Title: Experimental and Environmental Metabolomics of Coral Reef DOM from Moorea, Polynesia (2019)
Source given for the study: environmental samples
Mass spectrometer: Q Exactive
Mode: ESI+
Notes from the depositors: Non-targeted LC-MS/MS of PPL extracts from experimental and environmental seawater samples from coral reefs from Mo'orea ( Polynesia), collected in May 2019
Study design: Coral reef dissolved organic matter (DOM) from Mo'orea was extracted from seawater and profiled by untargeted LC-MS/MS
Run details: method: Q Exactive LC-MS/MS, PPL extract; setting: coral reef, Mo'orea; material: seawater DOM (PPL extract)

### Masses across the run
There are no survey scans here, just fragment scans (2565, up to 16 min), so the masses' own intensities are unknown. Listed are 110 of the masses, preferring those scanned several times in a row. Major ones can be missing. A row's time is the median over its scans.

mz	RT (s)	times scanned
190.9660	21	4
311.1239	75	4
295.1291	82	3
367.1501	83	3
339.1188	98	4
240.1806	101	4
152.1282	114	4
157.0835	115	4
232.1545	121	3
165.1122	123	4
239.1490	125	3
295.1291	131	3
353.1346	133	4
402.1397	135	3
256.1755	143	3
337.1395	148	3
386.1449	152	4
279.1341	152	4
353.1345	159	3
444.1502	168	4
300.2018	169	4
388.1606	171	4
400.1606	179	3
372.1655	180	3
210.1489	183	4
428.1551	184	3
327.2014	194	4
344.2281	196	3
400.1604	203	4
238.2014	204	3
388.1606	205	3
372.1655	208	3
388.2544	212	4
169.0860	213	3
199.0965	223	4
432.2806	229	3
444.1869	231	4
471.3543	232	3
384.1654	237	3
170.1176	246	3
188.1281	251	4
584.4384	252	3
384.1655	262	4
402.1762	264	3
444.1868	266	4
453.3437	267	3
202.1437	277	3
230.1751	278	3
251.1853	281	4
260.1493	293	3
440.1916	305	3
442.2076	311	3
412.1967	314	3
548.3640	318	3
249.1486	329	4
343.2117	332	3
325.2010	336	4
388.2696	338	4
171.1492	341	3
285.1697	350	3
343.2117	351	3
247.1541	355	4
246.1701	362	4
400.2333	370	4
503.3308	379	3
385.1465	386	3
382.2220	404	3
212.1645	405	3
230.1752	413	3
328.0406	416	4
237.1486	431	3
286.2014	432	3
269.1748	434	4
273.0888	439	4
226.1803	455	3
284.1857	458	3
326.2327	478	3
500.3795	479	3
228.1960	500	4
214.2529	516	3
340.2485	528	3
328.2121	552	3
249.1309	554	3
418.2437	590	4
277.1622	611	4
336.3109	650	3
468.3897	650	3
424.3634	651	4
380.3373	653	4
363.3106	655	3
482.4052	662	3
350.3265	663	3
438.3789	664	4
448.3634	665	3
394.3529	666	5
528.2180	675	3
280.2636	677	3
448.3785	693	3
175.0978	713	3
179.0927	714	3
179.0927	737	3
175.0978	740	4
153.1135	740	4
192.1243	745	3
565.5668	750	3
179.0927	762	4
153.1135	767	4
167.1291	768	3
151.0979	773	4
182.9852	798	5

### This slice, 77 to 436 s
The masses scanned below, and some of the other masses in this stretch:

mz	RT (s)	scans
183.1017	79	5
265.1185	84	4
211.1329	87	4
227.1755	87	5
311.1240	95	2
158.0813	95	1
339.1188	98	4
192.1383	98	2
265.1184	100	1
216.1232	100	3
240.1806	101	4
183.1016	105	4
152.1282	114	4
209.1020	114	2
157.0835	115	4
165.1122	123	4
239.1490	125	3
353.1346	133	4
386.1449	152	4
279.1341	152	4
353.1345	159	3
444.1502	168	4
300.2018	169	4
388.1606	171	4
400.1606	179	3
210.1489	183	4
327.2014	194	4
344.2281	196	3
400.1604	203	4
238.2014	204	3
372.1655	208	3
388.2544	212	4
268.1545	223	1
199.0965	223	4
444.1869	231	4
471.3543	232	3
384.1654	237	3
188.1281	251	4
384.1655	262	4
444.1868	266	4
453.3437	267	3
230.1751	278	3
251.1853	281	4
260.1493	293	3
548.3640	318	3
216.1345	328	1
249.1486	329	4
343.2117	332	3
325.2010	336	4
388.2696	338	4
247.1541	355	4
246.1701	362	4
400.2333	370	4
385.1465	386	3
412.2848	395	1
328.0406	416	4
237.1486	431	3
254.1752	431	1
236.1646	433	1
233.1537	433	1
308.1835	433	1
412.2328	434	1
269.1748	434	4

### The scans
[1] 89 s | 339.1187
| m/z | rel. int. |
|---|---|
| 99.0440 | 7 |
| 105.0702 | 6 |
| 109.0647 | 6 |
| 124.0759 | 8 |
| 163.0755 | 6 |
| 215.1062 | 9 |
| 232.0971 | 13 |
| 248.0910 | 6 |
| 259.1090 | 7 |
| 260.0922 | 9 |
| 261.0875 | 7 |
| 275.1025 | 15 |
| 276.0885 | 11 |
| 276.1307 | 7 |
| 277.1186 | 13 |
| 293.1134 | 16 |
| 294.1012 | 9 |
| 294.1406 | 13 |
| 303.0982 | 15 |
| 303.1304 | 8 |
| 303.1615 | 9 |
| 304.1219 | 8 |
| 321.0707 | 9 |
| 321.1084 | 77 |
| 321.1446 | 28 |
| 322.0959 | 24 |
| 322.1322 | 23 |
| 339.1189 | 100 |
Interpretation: Composition C15H19N2O7+; not identified further. Confidence 0.95.

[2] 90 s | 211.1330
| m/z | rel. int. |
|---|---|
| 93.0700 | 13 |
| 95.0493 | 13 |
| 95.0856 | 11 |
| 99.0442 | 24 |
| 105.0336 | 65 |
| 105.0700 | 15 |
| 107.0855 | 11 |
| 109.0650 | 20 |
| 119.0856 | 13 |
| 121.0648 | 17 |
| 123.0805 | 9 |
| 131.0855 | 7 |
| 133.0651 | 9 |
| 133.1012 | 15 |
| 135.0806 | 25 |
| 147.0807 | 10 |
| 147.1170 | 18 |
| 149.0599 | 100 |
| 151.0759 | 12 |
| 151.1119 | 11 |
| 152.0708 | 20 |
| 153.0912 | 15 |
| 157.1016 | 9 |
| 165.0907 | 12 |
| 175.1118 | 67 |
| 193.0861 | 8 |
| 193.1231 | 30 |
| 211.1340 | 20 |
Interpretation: Composition C12H19O3+; not identified further. Confidence 1.00.

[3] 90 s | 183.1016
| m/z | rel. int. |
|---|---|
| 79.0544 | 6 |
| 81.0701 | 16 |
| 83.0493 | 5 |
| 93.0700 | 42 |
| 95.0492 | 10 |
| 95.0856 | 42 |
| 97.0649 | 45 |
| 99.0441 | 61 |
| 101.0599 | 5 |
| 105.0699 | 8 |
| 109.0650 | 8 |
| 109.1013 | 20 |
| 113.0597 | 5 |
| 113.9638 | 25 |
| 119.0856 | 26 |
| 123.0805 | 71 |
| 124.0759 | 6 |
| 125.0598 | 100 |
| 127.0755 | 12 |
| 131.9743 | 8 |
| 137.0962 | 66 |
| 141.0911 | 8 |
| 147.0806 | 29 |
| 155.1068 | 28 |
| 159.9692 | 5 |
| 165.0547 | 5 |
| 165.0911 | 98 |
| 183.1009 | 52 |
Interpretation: Composition C10H15O3+; not identified further. Confidence 1.00.

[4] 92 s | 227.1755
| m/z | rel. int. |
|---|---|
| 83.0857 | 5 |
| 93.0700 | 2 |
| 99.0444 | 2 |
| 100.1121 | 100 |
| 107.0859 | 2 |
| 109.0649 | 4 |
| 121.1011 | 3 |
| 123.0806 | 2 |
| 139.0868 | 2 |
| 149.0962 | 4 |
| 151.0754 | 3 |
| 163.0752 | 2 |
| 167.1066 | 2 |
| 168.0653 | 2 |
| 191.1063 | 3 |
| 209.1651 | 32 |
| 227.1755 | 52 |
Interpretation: Composition C12H23N2O2+; not identified further. Confidence 1.00.

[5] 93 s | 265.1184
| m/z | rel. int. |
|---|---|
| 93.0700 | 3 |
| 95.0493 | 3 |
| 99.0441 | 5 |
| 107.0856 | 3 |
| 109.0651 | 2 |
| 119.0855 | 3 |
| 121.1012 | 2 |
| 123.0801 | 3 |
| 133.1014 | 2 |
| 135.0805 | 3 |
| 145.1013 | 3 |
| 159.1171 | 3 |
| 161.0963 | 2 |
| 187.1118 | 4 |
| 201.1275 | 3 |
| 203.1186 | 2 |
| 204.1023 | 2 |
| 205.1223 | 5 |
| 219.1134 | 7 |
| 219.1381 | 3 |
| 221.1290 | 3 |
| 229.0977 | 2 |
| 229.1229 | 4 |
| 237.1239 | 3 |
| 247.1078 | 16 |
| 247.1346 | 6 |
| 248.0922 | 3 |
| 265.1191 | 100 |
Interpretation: Composition C13H17N2O4+; not identified further. Confidence 0.97.

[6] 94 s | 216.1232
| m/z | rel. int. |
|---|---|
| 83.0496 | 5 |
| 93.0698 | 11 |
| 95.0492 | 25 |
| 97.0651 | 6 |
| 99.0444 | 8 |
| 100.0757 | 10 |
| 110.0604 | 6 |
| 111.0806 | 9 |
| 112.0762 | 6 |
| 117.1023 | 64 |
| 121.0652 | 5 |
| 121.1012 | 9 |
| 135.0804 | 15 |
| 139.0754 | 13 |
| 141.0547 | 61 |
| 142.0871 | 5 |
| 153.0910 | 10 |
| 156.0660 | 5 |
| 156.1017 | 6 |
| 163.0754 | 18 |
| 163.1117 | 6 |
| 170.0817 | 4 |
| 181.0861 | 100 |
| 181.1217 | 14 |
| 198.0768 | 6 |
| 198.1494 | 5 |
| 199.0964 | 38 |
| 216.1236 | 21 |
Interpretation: Likely formula C10H14O4 ([M+NH4]+, ion C10H18NO4+). Confidence 0.97.

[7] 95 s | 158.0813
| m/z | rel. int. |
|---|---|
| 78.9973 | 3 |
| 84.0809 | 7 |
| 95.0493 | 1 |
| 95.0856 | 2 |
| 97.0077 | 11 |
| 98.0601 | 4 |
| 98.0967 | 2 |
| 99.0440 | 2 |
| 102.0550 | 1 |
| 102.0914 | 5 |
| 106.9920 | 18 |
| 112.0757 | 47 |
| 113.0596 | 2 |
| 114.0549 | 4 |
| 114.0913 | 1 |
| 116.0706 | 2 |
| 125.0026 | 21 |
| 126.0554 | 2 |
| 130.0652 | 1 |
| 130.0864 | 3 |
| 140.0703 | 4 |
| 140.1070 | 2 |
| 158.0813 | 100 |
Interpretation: Likely formula C7H11NO3 ([M+H]+, ion C7H12NO3+). Confidence 0.90.
Structure candidates for C7H11NO3 [M+H]+, most likely first:
N-acetylproline, CC(=O)N1CCCC1C(=O)O 0.33
other 0.67

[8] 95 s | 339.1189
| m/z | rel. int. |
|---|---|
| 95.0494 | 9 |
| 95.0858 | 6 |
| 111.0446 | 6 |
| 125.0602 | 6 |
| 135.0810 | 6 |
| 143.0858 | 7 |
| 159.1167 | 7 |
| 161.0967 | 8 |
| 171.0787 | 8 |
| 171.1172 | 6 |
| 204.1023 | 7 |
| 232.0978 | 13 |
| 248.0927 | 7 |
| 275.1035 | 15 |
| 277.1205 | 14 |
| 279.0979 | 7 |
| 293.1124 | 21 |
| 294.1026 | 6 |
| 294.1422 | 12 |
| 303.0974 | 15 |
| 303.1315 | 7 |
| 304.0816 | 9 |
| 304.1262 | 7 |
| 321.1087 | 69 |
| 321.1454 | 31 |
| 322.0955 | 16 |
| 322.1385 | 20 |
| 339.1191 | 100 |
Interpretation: Composition C15H19N2O7+; not identified further. Confidence 0.95.

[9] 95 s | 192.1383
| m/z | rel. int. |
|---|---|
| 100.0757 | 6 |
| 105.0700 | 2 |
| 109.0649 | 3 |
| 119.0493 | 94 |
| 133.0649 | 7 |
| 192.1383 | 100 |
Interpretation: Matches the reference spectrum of DEET. Formula C12H17NO, ion [M+H]+, structure c1ccc(C)cc1C(=O)N(CC)CC.

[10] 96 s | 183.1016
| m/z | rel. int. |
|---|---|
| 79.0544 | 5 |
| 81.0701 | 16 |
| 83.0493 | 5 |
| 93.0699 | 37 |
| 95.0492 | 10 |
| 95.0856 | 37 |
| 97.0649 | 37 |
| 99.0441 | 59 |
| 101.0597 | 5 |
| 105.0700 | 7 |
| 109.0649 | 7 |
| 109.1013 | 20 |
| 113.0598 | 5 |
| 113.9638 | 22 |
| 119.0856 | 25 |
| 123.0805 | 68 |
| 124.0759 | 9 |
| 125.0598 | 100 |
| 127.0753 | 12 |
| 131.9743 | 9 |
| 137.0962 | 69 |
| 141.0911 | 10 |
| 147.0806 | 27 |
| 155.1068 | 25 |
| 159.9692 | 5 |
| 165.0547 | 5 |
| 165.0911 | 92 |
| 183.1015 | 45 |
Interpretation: Composition C10H15O3+; not identified further. Confidence 1.00.

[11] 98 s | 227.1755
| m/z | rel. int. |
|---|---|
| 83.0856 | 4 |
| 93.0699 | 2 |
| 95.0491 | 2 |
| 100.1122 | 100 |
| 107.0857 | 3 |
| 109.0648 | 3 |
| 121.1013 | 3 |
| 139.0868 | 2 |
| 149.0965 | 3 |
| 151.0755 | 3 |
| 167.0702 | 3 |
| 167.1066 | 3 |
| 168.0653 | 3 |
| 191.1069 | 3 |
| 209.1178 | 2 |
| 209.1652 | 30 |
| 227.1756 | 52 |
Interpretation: Composition C12H23N2O2+; not identified further. Confidence 1.00.

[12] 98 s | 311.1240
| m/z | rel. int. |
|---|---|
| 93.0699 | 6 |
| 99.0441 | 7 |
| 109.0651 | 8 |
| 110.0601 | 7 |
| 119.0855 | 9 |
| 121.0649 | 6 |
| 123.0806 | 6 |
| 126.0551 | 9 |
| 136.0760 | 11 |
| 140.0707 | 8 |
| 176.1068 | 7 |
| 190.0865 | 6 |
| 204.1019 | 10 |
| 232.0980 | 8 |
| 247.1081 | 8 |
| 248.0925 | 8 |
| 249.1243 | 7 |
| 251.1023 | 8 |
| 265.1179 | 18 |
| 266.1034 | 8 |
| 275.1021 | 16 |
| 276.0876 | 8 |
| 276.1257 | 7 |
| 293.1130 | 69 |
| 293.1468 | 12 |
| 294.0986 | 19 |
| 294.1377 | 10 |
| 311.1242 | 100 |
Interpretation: Likely formula C14H18N2O6 ([M+H]+, ion C14H19N2O6+). Confidence 0.71.

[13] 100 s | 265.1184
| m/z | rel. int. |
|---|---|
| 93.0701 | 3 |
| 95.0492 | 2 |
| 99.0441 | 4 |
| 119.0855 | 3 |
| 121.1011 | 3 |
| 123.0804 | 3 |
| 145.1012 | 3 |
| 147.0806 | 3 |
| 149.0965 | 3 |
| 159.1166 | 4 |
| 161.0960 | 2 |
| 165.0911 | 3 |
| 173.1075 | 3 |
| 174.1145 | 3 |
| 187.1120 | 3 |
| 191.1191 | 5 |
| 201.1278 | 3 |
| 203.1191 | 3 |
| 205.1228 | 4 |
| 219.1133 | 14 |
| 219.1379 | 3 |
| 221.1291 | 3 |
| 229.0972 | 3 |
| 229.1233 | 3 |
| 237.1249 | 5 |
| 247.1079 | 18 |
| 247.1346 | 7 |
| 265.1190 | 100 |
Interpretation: Composition C13H17N2O4+; not identified further. Confidence 0.98.

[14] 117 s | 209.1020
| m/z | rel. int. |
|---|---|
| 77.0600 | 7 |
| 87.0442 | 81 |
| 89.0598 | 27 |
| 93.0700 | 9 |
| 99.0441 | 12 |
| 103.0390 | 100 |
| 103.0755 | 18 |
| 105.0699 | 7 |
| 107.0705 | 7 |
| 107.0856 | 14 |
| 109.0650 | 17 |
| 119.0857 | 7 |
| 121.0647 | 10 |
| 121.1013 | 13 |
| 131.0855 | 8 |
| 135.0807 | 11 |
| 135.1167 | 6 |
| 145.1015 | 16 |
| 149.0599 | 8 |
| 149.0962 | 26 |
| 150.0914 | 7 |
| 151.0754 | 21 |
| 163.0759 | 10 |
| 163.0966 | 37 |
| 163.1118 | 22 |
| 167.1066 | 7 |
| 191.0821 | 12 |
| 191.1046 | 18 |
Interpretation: Composition C8H17O6+; not identified further. Confidence 0.99.

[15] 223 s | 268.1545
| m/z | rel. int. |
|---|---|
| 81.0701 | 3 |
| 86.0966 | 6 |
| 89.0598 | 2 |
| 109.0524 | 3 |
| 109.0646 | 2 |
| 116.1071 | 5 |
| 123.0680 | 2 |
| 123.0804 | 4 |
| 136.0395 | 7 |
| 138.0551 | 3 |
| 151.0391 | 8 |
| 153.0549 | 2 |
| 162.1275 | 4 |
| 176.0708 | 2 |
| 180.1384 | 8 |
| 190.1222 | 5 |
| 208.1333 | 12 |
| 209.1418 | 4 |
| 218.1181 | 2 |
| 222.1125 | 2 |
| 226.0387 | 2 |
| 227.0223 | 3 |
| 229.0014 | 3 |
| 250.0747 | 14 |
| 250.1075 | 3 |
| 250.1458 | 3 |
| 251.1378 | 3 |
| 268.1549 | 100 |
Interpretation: Composition C14H22NO4+; not identified further. Confidence 0.99.

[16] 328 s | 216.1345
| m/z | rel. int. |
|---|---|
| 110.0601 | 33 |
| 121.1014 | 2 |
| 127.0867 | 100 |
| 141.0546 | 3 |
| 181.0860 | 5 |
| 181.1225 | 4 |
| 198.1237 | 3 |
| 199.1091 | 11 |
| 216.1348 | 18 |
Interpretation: Likely formula C9H17N3O3 ([M+H]+, ion C9H18N3O3+). Confidence 0.86.

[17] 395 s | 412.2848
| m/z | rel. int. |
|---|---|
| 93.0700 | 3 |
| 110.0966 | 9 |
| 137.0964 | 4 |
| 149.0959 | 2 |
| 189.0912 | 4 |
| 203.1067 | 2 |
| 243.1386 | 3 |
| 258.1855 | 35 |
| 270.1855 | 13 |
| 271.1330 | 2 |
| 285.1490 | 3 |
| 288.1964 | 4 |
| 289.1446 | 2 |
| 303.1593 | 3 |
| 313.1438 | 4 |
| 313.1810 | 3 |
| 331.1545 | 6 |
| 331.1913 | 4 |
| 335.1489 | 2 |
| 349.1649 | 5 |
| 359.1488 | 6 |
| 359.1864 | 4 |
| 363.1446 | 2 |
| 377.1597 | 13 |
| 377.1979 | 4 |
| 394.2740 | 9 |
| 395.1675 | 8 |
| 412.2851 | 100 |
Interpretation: Composition C26H38NO3+; not identified further. Confidence 0.97.

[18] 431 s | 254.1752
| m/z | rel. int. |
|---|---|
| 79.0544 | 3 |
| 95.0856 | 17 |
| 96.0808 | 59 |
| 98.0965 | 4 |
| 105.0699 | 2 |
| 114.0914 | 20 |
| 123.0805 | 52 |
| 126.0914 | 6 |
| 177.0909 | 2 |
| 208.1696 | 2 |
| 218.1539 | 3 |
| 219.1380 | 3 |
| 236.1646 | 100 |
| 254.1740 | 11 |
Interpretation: Composition C14H24NO3+; not identified further. Confidence 1.00.

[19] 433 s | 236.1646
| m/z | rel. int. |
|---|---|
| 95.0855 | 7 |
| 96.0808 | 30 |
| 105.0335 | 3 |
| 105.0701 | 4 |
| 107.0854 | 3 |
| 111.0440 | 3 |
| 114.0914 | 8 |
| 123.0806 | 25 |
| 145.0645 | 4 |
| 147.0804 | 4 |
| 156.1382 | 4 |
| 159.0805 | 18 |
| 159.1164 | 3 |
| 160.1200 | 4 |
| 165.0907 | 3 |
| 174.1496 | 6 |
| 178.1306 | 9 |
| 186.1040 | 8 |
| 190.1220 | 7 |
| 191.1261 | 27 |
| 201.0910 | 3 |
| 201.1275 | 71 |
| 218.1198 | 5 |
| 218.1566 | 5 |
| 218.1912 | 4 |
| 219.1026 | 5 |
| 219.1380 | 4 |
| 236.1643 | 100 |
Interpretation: Composition C14H22NO2+; not identified further. Confidence 0.99.

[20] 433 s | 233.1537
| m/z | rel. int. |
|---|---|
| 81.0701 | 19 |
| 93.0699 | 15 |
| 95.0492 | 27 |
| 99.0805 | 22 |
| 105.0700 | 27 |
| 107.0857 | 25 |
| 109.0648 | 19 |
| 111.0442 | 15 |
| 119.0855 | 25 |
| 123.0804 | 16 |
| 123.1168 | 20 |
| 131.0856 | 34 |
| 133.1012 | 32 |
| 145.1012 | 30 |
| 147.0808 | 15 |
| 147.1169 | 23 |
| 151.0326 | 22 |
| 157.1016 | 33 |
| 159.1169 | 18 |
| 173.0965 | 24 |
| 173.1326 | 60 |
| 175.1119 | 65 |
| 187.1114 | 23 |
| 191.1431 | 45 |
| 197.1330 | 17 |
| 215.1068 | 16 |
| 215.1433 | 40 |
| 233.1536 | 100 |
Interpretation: Composition C15H21O2+; not identified further. Confidence 1.00.

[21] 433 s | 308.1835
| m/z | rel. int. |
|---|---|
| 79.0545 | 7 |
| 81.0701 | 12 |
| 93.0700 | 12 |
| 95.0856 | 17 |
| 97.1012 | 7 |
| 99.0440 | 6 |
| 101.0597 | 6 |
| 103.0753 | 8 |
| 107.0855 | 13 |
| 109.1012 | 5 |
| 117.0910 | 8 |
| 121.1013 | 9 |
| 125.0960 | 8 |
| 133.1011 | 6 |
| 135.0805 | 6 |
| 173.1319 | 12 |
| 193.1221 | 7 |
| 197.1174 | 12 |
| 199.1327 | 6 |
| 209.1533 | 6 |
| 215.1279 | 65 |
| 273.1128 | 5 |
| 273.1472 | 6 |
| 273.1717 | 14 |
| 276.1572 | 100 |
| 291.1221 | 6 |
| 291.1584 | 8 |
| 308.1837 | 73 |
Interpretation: Composition C15H27NNaO4+; not identified further. Another ion of the same compound would help confirm this. Confidence 0.91.

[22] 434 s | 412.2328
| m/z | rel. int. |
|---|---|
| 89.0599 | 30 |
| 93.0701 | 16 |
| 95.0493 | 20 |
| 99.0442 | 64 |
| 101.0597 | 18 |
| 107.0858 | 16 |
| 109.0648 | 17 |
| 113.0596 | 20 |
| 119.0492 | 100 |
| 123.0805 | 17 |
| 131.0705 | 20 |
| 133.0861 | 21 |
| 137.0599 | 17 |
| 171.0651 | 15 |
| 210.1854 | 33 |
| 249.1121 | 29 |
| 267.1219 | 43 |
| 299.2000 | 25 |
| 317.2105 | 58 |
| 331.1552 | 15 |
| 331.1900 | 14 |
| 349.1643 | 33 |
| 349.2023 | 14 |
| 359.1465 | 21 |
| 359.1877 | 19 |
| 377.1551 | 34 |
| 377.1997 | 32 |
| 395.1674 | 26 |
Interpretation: Composition C21H34NO7+; not identified further. Confidence 0.97.

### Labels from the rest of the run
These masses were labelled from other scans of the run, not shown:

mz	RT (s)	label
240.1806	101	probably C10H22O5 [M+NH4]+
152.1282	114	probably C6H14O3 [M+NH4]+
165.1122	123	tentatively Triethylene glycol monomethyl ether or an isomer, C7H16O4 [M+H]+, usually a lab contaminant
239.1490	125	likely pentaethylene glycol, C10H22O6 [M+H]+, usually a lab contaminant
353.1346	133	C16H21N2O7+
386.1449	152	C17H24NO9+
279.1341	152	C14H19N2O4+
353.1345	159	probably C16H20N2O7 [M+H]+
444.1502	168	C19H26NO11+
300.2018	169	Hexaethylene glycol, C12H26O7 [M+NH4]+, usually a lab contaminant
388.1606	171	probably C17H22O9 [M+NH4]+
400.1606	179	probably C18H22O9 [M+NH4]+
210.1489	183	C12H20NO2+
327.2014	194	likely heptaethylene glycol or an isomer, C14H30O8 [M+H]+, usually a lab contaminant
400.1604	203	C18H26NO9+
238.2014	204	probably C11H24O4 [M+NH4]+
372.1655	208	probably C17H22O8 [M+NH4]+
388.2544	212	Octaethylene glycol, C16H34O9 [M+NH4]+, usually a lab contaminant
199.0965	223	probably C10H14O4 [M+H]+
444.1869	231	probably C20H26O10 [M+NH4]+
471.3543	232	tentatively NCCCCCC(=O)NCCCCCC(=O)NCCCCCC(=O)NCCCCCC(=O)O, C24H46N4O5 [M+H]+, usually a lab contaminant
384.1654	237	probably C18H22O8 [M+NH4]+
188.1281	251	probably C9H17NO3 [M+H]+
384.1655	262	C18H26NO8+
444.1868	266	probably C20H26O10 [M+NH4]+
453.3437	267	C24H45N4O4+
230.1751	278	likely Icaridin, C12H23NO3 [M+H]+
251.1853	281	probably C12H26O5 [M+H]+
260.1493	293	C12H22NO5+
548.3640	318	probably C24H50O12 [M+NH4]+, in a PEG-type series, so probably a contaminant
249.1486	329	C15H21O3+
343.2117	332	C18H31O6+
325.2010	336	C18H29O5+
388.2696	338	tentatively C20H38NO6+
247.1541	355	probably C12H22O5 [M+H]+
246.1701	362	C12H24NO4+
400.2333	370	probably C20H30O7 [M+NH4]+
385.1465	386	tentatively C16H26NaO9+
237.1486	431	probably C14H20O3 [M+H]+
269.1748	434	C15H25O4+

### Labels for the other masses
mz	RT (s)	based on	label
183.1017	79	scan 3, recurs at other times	C10H15O3+ (perhaps background, or a peak's tail)
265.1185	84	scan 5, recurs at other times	C13H17N2O4+ (perhaps background, or a peak's tail)
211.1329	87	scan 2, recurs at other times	C12H19O3+ (perhaps background, or a peak's tail)
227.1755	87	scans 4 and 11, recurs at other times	C12H23N2O2+ (perhaps background, or a peak's tail)
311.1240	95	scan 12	probably C14H18N2O6 [M+H]+
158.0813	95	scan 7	probably C7H11NO3 [M+H]+
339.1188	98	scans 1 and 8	C15H19N2O7+
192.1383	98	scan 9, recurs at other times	putatively DEET, C12H17NO [M+H]+ (perhaps background, or a peak's tail)
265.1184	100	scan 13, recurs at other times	C13H17N2O4+ (perhaps background, or a peak's tail)
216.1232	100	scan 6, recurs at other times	probably C10H14O4 [M+NH4]+ (perhaps background, or a peak's tail)
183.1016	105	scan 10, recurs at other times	C10H15O3+ (perhaps background, or a peak's tail)
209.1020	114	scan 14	C8H17O6+
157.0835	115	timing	probably [M+Na]+ of the molecule that gives 152.1282 (C6H14O3)
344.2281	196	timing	probably [M+NH4]+ of the molecule that gives 327.2014 (likely heptaethylene glycol or an isomer), usually a lab contaminant
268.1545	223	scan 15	C14H22NO4+
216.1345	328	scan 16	probably C9H17N3O3 [M+H]+
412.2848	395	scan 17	C26H38NO3+
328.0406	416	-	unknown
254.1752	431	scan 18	C14H24NO3+
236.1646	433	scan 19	C14H22NO2+
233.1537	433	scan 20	C15H21O2+
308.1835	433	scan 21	probably C15H27NNaO4+
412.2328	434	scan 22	C21H34NO7+

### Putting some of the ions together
- At 114 s, 2 masses probably come from one molecule, C6H14O3: 152.1282 [M+NH4]+ and 157.0835 [M+Na]+.
- At 194 s, 2 masses probably come from one molecule, likely heptaethylene glycol or an isomer (C14H30O8), usually a lab contaminant: 327.2014 [M+H]+ and 344.2281 [M+NH4]+.